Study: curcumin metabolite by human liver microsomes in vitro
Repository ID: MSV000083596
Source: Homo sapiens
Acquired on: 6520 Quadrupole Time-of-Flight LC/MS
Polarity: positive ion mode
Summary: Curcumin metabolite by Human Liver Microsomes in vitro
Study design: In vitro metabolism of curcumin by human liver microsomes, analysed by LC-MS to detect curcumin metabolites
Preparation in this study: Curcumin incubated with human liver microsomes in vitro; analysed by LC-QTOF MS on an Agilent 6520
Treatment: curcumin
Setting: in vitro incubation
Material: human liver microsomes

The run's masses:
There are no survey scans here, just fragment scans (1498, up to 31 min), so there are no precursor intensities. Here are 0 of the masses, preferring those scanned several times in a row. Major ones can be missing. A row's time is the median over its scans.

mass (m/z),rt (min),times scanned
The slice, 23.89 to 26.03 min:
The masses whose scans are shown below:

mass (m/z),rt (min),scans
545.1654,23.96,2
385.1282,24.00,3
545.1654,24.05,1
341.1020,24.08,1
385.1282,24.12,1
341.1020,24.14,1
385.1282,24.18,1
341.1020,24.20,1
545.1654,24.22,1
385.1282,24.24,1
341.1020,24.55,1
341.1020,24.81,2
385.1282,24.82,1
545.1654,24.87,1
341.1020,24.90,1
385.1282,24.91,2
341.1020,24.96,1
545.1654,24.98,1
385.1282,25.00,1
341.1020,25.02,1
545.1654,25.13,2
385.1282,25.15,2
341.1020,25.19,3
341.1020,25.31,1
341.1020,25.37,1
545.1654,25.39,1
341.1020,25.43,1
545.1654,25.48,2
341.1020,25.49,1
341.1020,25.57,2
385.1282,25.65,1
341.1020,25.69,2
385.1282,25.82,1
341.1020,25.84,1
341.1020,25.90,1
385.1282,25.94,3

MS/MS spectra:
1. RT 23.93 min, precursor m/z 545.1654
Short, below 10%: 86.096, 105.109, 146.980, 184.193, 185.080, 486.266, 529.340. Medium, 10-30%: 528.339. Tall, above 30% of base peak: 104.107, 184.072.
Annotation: Small ions: 104.107 C5H14NO+, 86.096 C5H12N+. Commonly read as 104.107 (choline), though other structures fit. No formula scored well. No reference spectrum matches.

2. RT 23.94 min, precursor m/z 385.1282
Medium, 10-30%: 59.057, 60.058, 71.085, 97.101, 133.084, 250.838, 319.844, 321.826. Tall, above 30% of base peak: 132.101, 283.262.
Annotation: Small ions: 97.101 C7H13+, 71.085 C5H11+. No formula scored well. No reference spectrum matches.

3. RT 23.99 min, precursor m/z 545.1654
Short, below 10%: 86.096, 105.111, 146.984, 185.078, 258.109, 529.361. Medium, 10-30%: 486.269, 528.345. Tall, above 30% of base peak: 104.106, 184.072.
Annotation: Small ions: 104.106 C5H14NO+, 86.096 C5H12N+. Commonly read as 104.106 (choline), though other structures fit. No formula scored well. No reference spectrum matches.

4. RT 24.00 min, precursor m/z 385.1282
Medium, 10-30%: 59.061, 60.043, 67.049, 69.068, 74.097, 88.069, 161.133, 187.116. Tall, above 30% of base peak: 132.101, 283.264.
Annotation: Small ions: 161.133 C12H17+, 74.097 C4H12N+, 60.043 C2H6NO+, 59.061 C2H7N2+. No formula scored well. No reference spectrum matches.

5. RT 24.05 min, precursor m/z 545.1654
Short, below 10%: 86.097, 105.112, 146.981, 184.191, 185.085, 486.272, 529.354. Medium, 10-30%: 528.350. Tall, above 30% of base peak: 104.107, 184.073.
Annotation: Small ions: 104.107 C5H14NO+, 86.097 C5H12N+. Commonly read as 104.107 (choline), though other structures fit. No formula scored well. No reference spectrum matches.

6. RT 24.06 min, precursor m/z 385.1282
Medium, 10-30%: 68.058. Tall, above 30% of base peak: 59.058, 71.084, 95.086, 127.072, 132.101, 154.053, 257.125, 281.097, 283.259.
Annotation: Small ions: 95.086 C7H11+. No formula scored well. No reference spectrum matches.

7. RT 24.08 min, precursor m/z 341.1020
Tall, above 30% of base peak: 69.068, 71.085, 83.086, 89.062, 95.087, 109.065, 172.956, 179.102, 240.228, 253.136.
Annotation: Small ions: 83.086 C6H11+, 71.085 C5H11+. No formula scored well. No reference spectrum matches.

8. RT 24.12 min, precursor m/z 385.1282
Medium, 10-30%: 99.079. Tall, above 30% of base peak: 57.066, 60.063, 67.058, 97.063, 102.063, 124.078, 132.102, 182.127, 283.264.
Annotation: Tentative composition C21H21O7+. Much of the strong signal is not assigned to this ion.

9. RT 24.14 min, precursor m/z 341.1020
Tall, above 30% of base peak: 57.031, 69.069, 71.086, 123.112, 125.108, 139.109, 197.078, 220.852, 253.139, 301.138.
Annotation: Tentative composition C19H17O6+. Much of the strong signal is not assigned to this ion.

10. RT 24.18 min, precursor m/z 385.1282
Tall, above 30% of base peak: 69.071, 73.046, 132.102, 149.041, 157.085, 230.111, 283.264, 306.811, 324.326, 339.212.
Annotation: Small ions: 132.102 C6H14NO2+. No formula scored well. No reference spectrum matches.

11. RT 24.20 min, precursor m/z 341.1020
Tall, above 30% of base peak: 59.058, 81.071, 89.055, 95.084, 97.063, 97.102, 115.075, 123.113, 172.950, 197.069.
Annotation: Small ions: 115.075 C6H11O2+, 97.102 C7H13+. No formula scored well. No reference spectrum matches.

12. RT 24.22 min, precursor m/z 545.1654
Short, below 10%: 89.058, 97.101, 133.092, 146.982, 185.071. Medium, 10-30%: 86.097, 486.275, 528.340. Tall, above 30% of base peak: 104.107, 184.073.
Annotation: Small ions: 104.107 C5H14NO+, 97.101 C7H13+, 86.097 C5H12N+. Commonly read as 104.107 (choline), though other structures fit. No formula scored well. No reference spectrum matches.

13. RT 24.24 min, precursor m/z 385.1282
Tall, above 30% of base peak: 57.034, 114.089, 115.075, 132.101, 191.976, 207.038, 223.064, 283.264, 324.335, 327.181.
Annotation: Small ions: 57.034 C3H5O+. No formula scored well. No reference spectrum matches.

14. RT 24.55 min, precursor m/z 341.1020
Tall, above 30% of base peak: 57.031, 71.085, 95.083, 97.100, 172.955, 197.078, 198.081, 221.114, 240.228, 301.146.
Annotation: Small ions: 97.100 C7H13+, 71.085 C5H11+. No formula scored well. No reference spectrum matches.

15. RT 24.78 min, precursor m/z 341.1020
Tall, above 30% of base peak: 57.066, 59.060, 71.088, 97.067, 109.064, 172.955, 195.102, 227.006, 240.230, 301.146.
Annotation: Small ions: 59.060 C2H7N2+. No formula scored well. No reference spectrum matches.

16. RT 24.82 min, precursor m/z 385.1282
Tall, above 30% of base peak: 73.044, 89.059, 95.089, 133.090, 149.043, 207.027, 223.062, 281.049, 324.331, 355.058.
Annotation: Tentative composition C21H21O7+. Much of the strong signal is not assigned to this ion.

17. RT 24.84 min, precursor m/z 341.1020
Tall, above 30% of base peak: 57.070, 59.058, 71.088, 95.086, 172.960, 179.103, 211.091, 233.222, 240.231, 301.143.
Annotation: Tentative composition C19H17O6+. Much of the strong signal is not assigned to this ion.

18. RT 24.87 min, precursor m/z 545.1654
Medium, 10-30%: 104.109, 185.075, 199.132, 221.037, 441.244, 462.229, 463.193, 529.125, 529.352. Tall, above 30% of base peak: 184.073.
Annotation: Ranked ion formulas (unconfirmed): C24H34KN4O4S2+ 0.56. If right, neutral C24H34N4O4S2, [M+K]+. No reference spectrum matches.

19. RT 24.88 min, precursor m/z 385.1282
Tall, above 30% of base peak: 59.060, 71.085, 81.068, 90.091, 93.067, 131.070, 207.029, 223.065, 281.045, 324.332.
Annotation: Small ions: 90.091 C4H12NO+, 71.085 C5H11+, 59.060 C2H7N2+. No formula scored well. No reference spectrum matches.

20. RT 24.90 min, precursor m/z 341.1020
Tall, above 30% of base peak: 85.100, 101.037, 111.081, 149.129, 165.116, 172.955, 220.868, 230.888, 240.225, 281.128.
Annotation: Tentative composition C19H17O6+. Much of the strong signal is not assigned to this ion.

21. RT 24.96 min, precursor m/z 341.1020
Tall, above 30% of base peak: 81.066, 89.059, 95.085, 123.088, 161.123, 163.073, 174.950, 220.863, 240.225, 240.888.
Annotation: Small ions: 95.085 C7H11+, 89.059 C4H9O2+. Commonly read as 89.059 (polyethylene glycol unit), though other structures fit. No formula scored well. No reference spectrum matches.

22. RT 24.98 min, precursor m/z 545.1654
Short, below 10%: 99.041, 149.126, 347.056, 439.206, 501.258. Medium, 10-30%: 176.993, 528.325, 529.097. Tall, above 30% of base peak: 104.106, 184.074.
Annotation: Small ions: 104.106 C5H14NO+. Commonly read as 104.106 (choline), though other structures fit. No formula scored well. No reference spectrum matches.

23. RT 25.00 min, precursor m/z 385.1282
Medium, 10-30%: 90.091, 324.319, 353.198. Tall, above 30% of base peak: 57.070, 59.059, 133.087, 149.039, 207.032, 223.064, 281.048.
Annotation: Small ions: 90.091 C4H12NO+, 57.070 C4H9+. No formula scored well. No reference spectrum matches.

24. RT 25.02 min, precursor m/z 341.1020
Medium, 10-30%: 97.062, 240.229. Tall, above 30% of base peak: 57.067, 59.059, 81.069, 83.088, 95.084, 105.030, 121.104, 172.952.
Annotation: Small ions: 81.069 C6H9+, 59.059 C2H7N2+. No formula scored well. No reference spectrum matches.

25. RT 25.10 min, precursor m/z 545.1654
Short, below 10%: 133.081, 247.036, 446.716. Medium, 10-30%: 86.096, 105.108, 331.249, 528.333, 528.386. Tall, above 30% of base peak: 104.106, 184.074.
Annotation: Small ions: 104.106 C5H14NO+, 86.096 C5H12N+. Commonly read as 104.106 (choline), though other structures fit. No formula scored well. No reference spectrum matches.

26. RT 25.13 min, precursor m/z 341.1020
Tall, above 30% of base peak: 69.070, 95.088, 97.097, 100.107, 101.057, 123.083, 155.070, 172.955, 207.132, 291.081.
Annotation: Small ions: 69.070 C5H9+. No formula scored well. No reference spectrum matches.

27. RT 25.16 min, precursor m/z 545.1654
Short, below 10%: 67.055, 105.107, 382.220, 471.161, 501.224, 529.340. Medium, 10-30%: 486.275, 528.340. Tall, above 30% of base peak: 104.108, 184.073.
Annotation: Small ions: 104.108 C5H14NO+, 67.055 C5H7+. Commonly read as 104.108 (choline), though other structures fit. No formula scored well. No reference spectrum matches.

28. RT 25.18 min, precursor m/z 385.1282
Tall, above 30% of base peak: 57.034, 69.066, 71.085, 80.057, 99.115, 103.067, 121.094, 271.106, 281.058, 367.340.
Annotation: Tentative composition C21H21O7+. Much of the strong signal is not assigned to this ion.

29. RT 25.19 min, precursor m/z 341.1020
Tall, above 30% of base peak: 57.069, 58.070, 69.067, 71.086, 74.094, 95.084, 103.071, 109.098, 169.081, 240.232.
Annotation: Small ions: 71.086 C5H11+. No formula scored well. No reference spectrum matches.

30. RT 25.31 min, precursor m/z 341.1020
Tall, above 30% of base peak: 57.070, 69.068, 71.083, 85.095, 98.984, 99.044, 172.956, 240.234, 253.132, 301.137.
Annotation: Tentative composition C19H17O6+. Much of the strong signal is not assigned to this ion.

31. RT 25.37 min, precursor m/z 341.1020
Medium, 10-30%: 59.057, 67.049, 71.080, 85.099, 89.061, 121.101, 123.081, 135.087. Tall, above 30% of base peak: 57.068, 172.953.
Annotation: Small ions: 123.081 C8H11O+, 121.101 C9H13+. No formula scored well. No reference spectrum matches.

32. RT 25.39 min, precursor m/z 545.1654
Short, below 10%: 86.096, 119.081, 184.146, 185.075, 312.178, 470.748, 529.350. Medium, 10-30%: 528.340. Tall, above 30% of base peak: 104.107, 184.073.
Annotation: Small ions: 104.107 C5H14NO+, 86.096 C5H12N+. Commonly read as 104.107 (choline), though other structures fit. No formula scored well. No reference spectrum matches.

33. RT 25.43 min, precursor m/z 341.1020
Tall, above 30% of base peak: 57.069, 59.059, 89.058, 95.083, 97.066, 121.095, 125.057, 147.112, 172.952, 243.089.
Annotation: Small ions: 147.112 C6H15N2O2+, 59.059 C2H7N2+, 57.069 C4H9+. No formula scored well. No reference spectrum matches.

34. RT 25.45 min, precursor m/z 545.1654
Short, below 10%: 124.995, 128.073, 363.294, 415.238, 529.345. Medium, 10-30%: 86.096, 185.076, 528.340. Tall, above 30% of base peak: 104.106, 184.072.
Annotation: Small ions: 104.106 C5H14NO+, 86.096 C5H12N+. Commonly read as 104.106 (choline), though other structures fit. No formula scored well. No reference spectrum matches.

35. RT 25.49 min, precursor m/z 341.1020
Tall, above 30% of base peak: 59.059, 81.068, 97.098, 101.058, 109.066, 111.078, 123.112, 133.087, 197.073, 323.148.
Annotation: No formula scored well. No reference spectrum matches.

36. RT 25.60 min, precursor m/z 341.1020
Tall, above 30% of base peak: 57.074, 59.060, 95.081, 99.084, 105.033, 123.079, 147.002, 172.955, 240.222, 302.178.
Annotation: Small ions: 59.060 C2H7N2+. No formula scored well. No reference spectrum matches.

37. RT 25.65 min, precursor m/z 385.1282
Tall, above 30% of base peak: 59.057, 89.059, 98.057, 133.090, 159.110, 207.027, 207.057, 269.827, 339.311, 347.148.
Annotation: Small ions: 89.059 C4H9O2+. Commonly read as 89.059 (polyethylene glycol unit), though other structures fit. No formula scored well. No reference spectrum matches.

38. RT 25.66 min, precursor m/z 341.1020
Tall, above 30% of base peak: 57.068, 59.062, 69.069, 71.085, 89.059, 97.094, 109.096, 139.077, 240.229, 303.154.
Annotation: Tentative composition C19H17O6+. Much of the strong signal is not assigned to this ion.

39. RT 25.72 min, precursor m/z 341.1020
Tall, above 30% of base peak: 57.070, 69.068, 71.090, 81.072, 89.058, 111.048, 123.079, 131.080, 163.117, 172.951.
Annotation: Small ions: 57.070 C4H9+. No formula scored well. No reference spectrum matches.

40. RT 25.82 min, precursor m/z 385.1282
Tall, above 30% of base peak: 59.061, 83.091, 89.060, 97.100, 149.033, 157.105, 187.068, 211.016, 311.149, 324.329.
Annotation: Small ions: 97.100 C7H13+, 89.060 C4H9O2+, 59.061 C2H7N2+. Commonly read as 89.060 (polyethylene glycol unit), though other structures fit. No formula scored well. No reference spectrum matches.

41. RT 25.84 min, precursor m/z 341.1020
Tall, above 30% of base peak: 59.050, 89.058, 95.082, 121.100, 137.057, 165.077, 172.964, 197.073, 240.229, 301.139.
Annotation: Small ions: 89.058 C4H9O2+, 59.050 C3H7O+. Commonly read as 89.058 (polyethylene glycol unit), though other structures fit. No formula scored well. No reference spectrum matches.

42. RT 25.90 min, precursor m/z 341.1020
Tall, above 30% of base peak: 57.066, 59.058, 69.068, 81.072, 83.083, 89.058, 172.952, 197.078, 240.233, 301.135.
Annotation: No formula scored well. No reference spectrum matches.

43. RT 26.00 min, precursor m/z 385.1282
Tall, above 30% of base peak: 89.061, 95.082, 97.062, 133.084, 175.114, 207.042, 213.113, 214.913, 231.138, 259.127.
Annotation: Tentative composition C14H21N6O5S+. This spectrum alone may not be enough to confirm it.

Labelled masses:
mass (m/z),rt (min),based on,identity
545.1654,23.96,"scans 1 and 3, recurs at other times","no label (perhaps background, or a peak's tail)"
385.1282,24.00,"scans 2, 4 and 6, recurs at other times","no label (perhaps background, or a peak's tail)"
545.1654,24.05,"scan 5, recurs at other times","no label (perhaps background, or a peak's tail)"
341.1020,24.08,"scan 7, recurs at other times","no label (perhaps background, or a peak's tail)"
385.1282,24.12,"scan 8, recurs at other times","tentatively C21H21O7+ (the spectrum may be mixed) (perhaps background, or a peak's tail)"
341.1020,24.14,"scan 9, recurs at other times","tentatively C19H17O6+ (the spectrum may be mixed) (perhaps background, or a peak's tail)"
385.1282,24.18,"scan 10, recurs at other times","no label (perhaps background, or a peak's tail)"
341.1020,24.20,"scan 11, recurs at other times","no label (perhaps background, or a peak's tail)"
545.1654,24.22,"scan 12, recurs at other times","no label (perhaps background, or a peak's tail)"
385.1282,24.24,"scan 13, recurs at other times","no label (perhaps background, or a peak's tail)"
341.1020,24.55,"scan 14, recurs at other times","no label (perhaps background, or a peak's tail)"
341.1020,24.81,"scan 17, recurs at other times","tentatively C19H17O6+ (the spectrum may be mixed) (perhaps background, or a peak's tail)"
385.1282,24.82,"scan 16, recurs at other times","tentatively C21H21O7+ (the spectrum may be mixed) (perhaps background, or a peak's tail)"
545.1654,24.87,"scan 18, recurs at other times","no label (perhaps background, or a peak's tail)"
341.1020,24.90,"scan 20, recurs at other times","tentatively C19H17O6+ (the spectrum may be mixed) (perhaps background, or a peak's tail)"
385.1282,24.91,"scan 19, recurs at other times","no label (perhaps background, or a peak's tail)"
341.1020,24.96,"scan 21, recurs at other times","no label (perhaps background, or a peak's tail)"
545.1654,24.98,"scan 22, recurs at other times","no label (perhaps background, or a peak's tail)"
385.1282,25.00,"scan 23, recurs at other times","no label (perhaps background, or a peak's tail)"
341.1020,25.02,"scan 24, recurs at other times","no label (perhaps background, or a peak's tail)"
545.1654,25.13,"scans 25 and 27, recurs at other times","no label (perhaps background, or a peak's tail)"
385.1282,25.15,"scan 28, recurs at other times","tentatively C21H21O7+ (the spectrum may be mixed) (perhaps background, or a peak's tail)"
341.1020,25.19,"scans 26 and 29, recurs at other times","no label (perhaps background, or a peak's tail)"
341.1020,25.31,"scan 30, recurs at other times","tentatively C19H17O6+ (the spectrum may be mixed) (perhaps background, or a peak's tail)"
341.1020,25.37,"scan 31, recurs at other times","no label (perhaps background, or a peak's tail)"
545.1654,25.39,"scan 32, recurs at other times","no label (perhaps background, or a peak's tail)"
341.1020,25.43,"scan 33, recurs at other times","no label (perhaps background, or a peak's tail)"
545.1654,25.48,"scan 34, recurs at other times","no label (perhaps background, or a peak's tail)"
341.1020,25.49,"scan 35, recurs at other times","no label (perhaps background, or a peak's tail)"
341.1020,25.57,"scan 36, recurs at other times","no label (perhaps background, or a peak's tail)"
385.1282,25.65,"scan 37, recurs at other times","no label (perhaps background, or a peak's tail)"
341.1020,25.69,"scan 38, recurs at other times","tentatively C19H17O6+ (the spectrum may be mixed) (perhaps background, or a peak's tail)"
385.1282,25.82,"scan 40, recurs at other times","no label (perhaps background, or a peak's tail)"
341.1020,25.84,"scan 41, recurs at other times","no label (perhaps background, or a peak's tail)"
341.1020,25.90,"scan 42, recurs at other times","no label (perhaps background, or a peak's tail)"
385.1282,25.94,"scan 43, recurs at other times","tentatively C14H21N6O5S+ (perhaps background, or a peak's tail)"